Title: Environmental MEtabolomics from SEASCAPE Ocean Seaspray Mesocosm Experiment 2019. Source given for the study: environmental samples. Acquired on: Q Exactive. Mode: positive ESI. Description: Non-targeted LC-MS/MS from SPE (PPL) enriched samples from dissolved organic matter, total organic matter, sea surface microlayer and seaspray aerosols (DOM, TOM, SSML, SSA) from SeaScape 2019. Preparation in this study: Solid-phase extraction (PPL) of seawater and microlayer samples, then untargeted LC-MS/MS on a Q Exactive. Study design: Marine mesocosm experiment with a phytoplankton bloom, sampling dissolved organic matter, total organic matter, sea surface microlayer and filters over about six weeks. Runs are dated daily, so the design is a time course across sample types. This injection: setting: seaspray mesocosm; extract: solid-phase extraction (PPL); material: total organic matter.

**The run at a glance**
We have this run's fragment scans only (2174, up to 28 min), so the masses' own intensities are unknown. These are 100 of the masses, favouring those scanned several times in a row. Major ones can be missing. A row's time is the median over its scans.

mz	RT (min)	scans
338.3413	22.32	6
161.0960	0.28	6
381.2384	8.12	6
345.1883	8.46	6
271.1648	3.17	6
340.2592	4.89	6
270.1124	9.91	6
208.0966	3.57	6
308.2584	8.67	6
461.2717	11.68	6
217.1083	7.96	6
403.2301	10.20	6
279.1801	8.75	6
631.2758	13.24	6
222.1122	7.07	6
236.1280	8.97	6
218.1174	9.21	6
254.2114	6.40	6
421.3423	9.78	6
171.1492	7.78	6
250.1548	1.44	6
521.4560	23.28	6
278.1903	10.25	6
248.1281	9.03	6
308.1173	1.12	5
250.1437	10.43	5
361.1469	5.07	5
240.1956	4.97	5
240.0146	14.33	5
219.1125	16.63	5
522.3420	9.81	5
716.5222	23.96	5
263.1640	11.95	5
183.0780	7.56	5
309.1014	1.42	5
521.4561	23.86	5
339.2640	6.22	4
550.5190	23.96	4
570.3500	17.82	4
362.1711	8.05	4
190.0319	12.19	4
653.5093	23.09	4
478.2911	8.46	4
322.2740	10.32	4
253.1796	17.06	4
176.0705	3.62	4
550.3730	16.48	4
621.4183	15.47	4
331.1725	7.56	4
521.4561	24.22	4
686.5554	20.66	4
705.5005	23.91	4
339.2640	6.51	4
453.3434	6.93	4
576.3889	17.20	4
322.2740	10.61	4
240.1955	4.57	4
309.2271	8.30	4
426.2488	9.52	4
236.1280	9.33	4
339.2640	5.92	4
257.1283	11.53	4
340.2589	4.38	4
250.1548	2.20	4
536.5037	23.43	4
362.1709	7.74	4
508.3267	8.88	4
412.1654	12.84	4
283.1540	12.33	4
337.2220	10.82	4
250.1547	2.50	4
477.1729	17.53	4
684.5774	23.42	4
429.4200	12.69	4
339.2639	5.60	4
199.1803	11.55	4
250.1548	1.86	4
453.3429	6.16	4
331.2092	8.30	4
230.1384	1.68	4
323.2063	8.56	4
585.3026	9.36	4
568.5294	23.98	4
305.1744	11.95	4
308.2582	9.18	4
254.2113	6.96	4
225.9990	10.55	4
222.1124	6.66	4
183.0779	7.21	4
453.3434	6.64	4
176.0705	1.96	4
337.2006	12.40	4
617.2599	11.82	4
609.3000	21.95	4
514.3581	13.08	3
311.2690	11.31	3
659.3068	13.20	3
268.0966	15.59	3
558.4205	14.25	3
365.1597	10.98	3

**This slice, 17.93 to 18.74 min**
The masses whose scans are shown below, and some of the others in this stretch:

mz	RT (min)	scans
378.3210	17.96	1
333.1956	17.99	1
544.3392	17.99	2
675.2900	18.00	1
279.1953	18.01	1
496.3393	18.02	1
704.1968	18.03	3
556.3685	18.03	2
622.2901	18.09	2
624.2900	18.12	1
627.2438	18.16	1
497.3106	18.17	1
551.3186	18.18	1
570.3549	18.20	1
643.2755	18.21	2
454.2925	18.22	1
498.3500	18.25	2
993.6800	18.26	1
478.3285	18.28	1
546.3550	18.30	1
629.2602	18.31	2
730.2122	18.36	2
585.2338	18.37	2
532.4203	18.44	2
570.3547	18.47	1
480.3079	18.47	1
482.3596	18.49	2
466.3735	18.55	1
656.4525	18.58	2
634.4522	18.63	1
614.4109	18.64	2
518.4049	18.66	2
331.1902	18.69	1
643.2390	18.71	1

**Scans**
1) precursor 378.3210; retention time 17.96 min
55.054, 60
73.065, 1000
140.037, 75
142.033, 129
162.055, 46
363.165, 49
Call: Best ion formula, uncertain: C20H44NO5+. This scan alone may not settle the call. (p = 0.71).
Peak formulas, by exact mass: 55.054 = C4H7+; 73.065 = C4H9O+

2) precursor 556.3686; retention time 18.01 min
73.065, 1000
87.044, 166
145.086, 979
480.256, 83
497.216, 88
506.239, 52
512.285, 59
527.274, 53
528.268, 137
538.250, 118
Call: Likely formula C26H50O11 ([M+NH4]+, ion C26H54NO11+). (p = 0.72).
Peak formulas, by exact mass: 73.065 = C4H9O+; 87.044 = C4H7O2+; 145.086 = C7H13O3+

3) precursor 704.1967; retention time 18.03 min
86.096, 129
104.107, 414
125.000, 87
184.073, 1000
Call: Low-mass fragments fit 104.107 C5H14NO+, 86.096 C5H12N+. No confident formula. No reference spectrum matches.

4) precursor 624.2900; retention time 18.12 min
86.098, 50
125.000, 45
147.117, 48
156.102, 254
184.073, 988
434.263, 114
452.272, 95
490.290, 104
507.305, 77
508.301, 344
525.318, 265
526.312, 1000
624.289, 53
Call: Neutral losses: H3PO4 to 526.312. Low-mass fragments fit 156.102 C8H14NO2+. No confident formula. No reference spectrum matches.

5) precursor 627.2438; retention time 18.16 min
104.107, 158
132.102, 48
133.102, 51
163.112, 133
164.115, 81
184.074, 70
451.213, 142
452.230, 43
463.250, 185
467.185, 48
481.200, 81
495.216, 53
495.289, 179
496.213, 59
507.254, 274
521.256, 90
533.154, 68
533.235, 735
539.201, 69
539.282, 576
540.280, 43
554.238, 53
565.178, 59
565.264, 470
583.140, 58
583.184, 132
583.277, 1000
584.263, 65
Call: Neutral losses: C6H8O6 to 451.213. Low-mass fragments fit 163.112 C11H15O+, 104.107 C5H14NO+. No confident formula. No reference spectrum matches.

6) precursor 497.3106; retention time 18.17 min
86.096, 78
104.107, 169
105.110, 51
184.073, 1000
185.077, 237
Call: Low-mass fragments fit 104.107 C5H14NO+, 86.096 C5H12N+. No confident formula. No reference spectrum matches.

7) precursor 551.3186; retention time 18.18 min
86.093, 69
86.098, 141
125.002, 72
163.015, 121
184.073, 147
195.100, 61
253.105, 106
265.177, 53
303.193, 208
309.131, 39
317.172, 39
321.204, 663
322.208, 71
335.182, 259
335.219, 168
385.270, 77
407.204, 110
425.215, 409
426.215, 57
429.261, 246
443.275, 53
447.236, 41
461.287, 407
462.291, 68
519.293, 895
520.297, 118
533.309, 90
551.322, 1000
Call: Neutral losses: H2O to 533.309, CH4O to 519.293. No confident formula. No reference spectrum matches.

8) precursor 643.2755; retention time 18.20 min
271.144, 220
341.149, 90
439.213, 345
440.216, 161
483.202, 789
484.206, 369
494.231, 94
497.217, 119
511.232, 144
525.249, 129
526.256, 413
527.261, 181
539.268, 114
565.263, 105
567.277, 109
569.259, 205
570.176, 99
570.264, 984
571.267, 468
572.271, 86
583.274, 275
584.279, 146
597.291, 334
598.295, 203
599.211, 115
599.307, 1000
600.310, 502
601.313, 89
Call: Best ion formula, uncertain: C35H39N4O8+.

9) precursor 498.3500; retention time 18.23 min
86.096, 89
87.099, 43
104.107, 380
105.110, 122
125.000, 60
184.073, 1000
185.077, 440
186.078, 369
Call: Low-mass fragments fit 104.107 C5H14NO+, 86.096 C5H12N+. No confident formula. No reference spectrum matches.

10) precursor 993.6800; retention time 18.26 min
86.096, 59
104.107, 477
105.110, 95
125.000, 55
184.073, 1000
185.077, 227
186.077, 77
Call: Low-mass fragments fit 104.107 C5H14NO+, 86.096 C5H12N+. No confident formula. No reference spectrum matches.

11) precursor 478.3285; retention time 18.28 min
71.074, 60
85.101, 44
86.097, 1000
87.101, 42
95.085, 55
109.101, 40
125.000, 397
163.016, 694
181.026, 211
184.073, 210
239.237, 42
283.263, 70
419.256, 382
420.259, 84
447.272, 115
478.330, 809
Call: Probably LPC 16:0, C24H50NO7P, as [M+H-H2O]+. (p = 0.81).
Peak formulas, by exact mass: 85.101 = C6H13+; 86.097 = C5H12N+; 95.085 = C7H11+; 109.101 = C8H13+; 125.000 = C2H6O4P+; 163.016 = C5H8O4P+; 181.026 = C5H10O5P+; 184.073 = C5H15NO4P+; 239.237 = C16H31O+; 283.263 = C18H35O2+ (C6H14NO4P lost); 419.256 = C21H40O6P+ (C3H9N lost); 478.330 = C24H49NO6P+ (precursor)

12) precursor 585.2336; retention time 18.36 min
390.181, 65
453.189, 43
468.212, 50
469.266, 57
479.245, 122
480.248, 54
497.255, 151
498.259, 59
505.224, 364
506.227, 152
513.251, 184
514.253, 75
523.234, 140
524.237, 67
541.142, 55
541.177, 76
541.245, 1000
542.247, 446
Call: Likely formula C32H32N4O7 ([M+H]+, ion C32H33N4O7+). (p = 0.82).
Peak formulas, by exact mass: 390.181 = C23H24N3O3+ (C9H9NO4 lost); 453.189 = C26H29O7+ (C6H4N4 lost); 479.245 = C30H31N4O2+ (C2H2O5 lost); 497.255 = C30H33N4O3+ (C2O4 lost); 505.224 = C31H29N4O3+ (CH4O4 lost); 523.234 = C31H31N4O4+ (CH2O3 lost); 541.245 = C31H33N4O5+ (CO2 lost)

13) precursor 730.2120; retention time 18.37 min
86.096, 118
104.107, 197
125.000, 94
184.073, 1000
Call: Low-mass fragments fit 104.107 C5H14NO+, 86.096 C5H12N+. Tentative formulas, best first: C36H37NNaO14+, score 0.09. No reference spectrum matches.

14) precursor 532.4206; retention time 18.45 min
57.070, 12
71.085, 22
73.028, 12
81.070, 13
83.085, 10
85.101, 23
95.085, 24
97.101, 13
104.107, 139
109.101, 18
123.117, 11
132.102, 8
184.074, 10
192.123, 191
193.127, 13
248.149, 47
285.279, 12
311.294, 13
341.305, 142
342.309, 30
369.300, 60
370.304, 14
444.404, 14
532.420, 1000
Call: Tentative formulas, best first: C29H58NO7+, score 0.81. Assuming C29H58NO7+: peaks explained: 444.404 C26H54NO4+, 369.300 C22H41O4+, 341.305 C21H41O3+, 311.294 C20H39O2+, 285.279 C18H37O2+, 248.149 C11H22NO5+, 192.123 C8H18NO4+, 123.117 C9H15+, 109.101 C8H13+, 97.101 C7H13+, 95.085 C7H11+, 85.101 C6H13+, 83.085 C6H11+, 81.070 C6H9+, 73.028 C3H5O2+, 71.085 C5H11+, 57.070 C4H9+. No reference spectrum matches.

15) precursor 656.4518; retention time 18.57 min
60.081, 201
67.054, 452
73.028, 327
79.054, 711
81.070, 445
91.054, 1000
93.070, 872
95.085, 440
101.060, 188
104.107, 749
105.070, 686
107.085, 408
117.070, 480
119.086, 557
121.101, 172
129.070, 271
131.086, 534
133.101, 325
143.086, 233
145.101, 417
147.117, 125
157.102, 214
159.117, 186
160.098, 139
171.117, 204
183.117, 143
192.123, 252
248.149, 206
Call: Tentative formulas, best first: C39H62NO7+, score 0.82. The first would be C39H61NO7 as [M+H]+. Assuming C39H62NO7+: fragments: 248.149 C11H22NO5+, 192.123 C8H18NO4+, 183.117 C14H15+, 171.117 C13H15+, 160.098 C7H14NO3+, 159.117 C12H15+, 157.102 C12H13+, 147.117 C11H15+, 145.101 C11H13+, 143.086 C11H11+, 133.101 C10H13+, 131.086 C10H11+, 129.070 C10H9+, 121.101 C9H13+, 119.086 C9H11+, 117.070 C9H9+, 107.085 C8H11+, 105.070 C8H9+, 104.107 C5H14NO+, 101.060 C5H9O2+, 95.085 C7H11+, 93.070 C7H9+, 91.054 C7H7+, 81.070 C6H9+, 79.054 C6H7+, 73.028 C3H5O2+, 67.054 C5H7+, 60.081 C3H10N+. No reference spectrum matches.

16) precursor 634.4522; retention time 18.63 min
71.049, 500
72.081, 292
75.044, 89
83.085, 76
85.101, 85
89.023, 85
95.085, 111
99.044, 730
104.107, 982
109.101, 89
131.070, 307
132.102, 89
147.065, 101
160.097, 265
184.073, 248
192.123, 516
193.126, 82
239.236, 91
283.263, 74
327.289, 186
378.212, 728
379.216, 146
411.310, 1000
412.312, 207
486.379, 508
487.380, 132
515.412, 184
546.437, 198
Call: Tentative formulas, best first: C33H64NO10+, score 0.70. Assuming C33H64NO10+: fragments: 546.437 C30H60NO7+, 486.379 C27H52NO6+, 411.310 C24H43O5+, 378.212 C17H32NO8+, 327.289 C20H39O3+, 283.263 C18H35O2+, 192.123 C8H18NO4+, 160.097 C7H14NO3+, 147.065 C6H11O4+, 131.070 C6H11O3+, 109.101 C8H13+, 99.044 C5H7O2+, 95.085 C7H11+, 89.023 C3H5O3+, 85.101 C6H13+, 83.085 C6H11+, 75.044 C3H7O2+, 71.049 C4H7O+. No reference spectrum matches.

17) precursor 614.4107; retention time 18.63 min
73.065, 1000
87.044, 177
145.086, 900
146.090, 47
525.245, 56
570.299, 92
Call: Likely formula C29H56O12 ([M+NH4]+, ion C29H60NO12+). (p = 0.77).
Peak formulas, by exact mass: 73.065 = C4H9O+; 87.044 = C4H7O2+; 145.086 = C7H13O3+

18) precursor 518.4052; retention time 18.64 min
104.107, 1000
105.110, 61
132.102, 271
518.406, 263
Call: Tentatively LDGCC 18:0, CCCCCCCCCCCCCCCCCC(=O)OCC(O)COC(OCC[N+](C)(C)C)C(=O)[O-] or a related isomer (C28H55NO7, [M+H]+). (p = 0.63).
Peak formulas, by exact mass: 104.107 = C5H14NO+; 132.102 = C6H14NO2+; 518.406 = C28H56NO7+ (precursor)

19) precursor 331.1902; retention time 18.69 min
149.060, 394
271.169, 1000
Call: Likely formula C20H26O4 ([M+H]+, ion C20H27O4+). (p = 0.89).
Peak formulas, by exact mass: 149.060 = C9H9O2+ (C11H18O2 lost); 271.169 = C18H23O2+ (C2H4O2 lost)
Chance of each structure for C20H26O4 [M+H]+: 16% COC(=O)C1(C)CCCC2(C)c3cc(OC)c(C=O)cc3CCC12; 84% something else

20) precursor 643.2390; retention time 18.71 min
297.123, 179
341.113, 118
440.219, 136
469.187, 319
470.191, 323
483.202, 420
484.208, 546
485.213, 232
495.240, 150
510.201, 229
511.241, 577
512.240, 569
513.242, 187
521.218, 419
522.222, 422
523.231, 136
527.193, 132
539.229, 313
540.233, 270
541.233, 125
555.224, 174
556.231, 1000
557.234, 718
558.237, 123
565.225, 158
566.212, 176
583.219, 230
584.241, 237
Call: Likely formula C34H34N4O9 ([M+H]+, ion C34H35N4O9+). This scan alone may not settle the call. (p = 0.75).
Peak formulas, by exact mass: 297.123 = C17H17N2O3+; 341.113 = C18H17N2O5+; 469.187 = C27H25N4O4+ (C7H10O5 lost); 470.191 = C24H28N3O7+ (C10H7NO2 lost); 484.208 = C25H30N3O7+ (C9H5NO2 lost); 495.240 = C30H31N4O3+ (C4H4O6 lost); 510.201 = C30H28N3O5+ (C4H7NO4 lost); 512.240 = C30H32N4O4+•; 522.222 = C28H32N3O7+ (C6H3NO2 lost); 527.193 = C29H27N4O6+ (C5H8O3 lost); 555.224 = C31H31N4O6+ (C3H4O3 lost); 566.212 = C29H32N3O9+ (C5H3N lost); 583.219 = C32H31N4O7+ (C2H4O2 lost)

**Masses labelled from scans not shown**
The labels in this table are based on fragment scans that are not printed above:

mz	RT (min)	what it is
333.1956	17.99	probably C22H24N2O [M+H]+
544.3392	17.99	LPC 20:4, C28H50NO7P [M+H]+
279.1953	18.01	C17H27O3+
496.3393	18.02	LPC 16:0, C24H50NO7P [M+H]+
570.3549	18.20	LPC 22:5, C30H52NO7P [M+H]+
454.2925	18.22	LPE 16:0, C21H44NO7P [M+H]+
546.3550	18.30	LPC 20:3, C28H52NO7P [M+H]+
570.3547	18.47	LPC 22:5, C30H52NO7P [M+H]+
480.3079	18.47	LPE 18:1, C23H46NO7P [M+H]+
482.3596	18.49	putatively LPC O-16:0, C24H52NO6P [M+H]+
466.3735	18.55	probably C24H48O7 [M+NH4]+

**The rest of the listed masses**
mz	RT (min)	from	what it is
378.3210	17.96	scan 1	tentatively C20H44NO5+
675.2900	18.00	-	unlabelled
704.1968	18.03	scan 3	unlabelled
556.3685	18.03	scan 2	probably C26H50O11 [M+NH4]+
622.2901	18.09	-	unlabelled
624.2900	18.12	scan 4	unlabelled
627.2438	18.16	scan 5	unlabelled
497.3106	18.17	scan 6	unlabelled
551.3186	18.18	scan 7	unlabelled
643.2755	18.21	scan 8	tentatively C35H39N4O8+
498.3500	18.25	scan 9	unlabelled
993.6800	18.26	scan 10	unlabelled
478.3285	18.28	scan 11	likely LPC 16:0, C24H50NO7P [M+H-H2O]+
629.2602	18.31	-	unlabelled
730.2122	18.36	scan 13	unlabelled
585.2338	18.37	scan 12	probably C32H32N4O7 [M+H]+
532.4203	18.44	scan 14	unlabelled
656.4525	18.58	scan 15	unlabelled
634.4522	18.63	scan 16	unlabelled
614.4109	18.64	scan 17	probably C29H56O12 [M+NH4]+
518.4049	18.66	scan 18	tentatively LDGCC 18:0 or an isomer, C28H55NO7 [M+H]+
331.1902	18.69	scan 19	probably C20H26O4 [M+H]+
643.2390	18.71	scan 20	probably C34H34N4O9 [M+H]+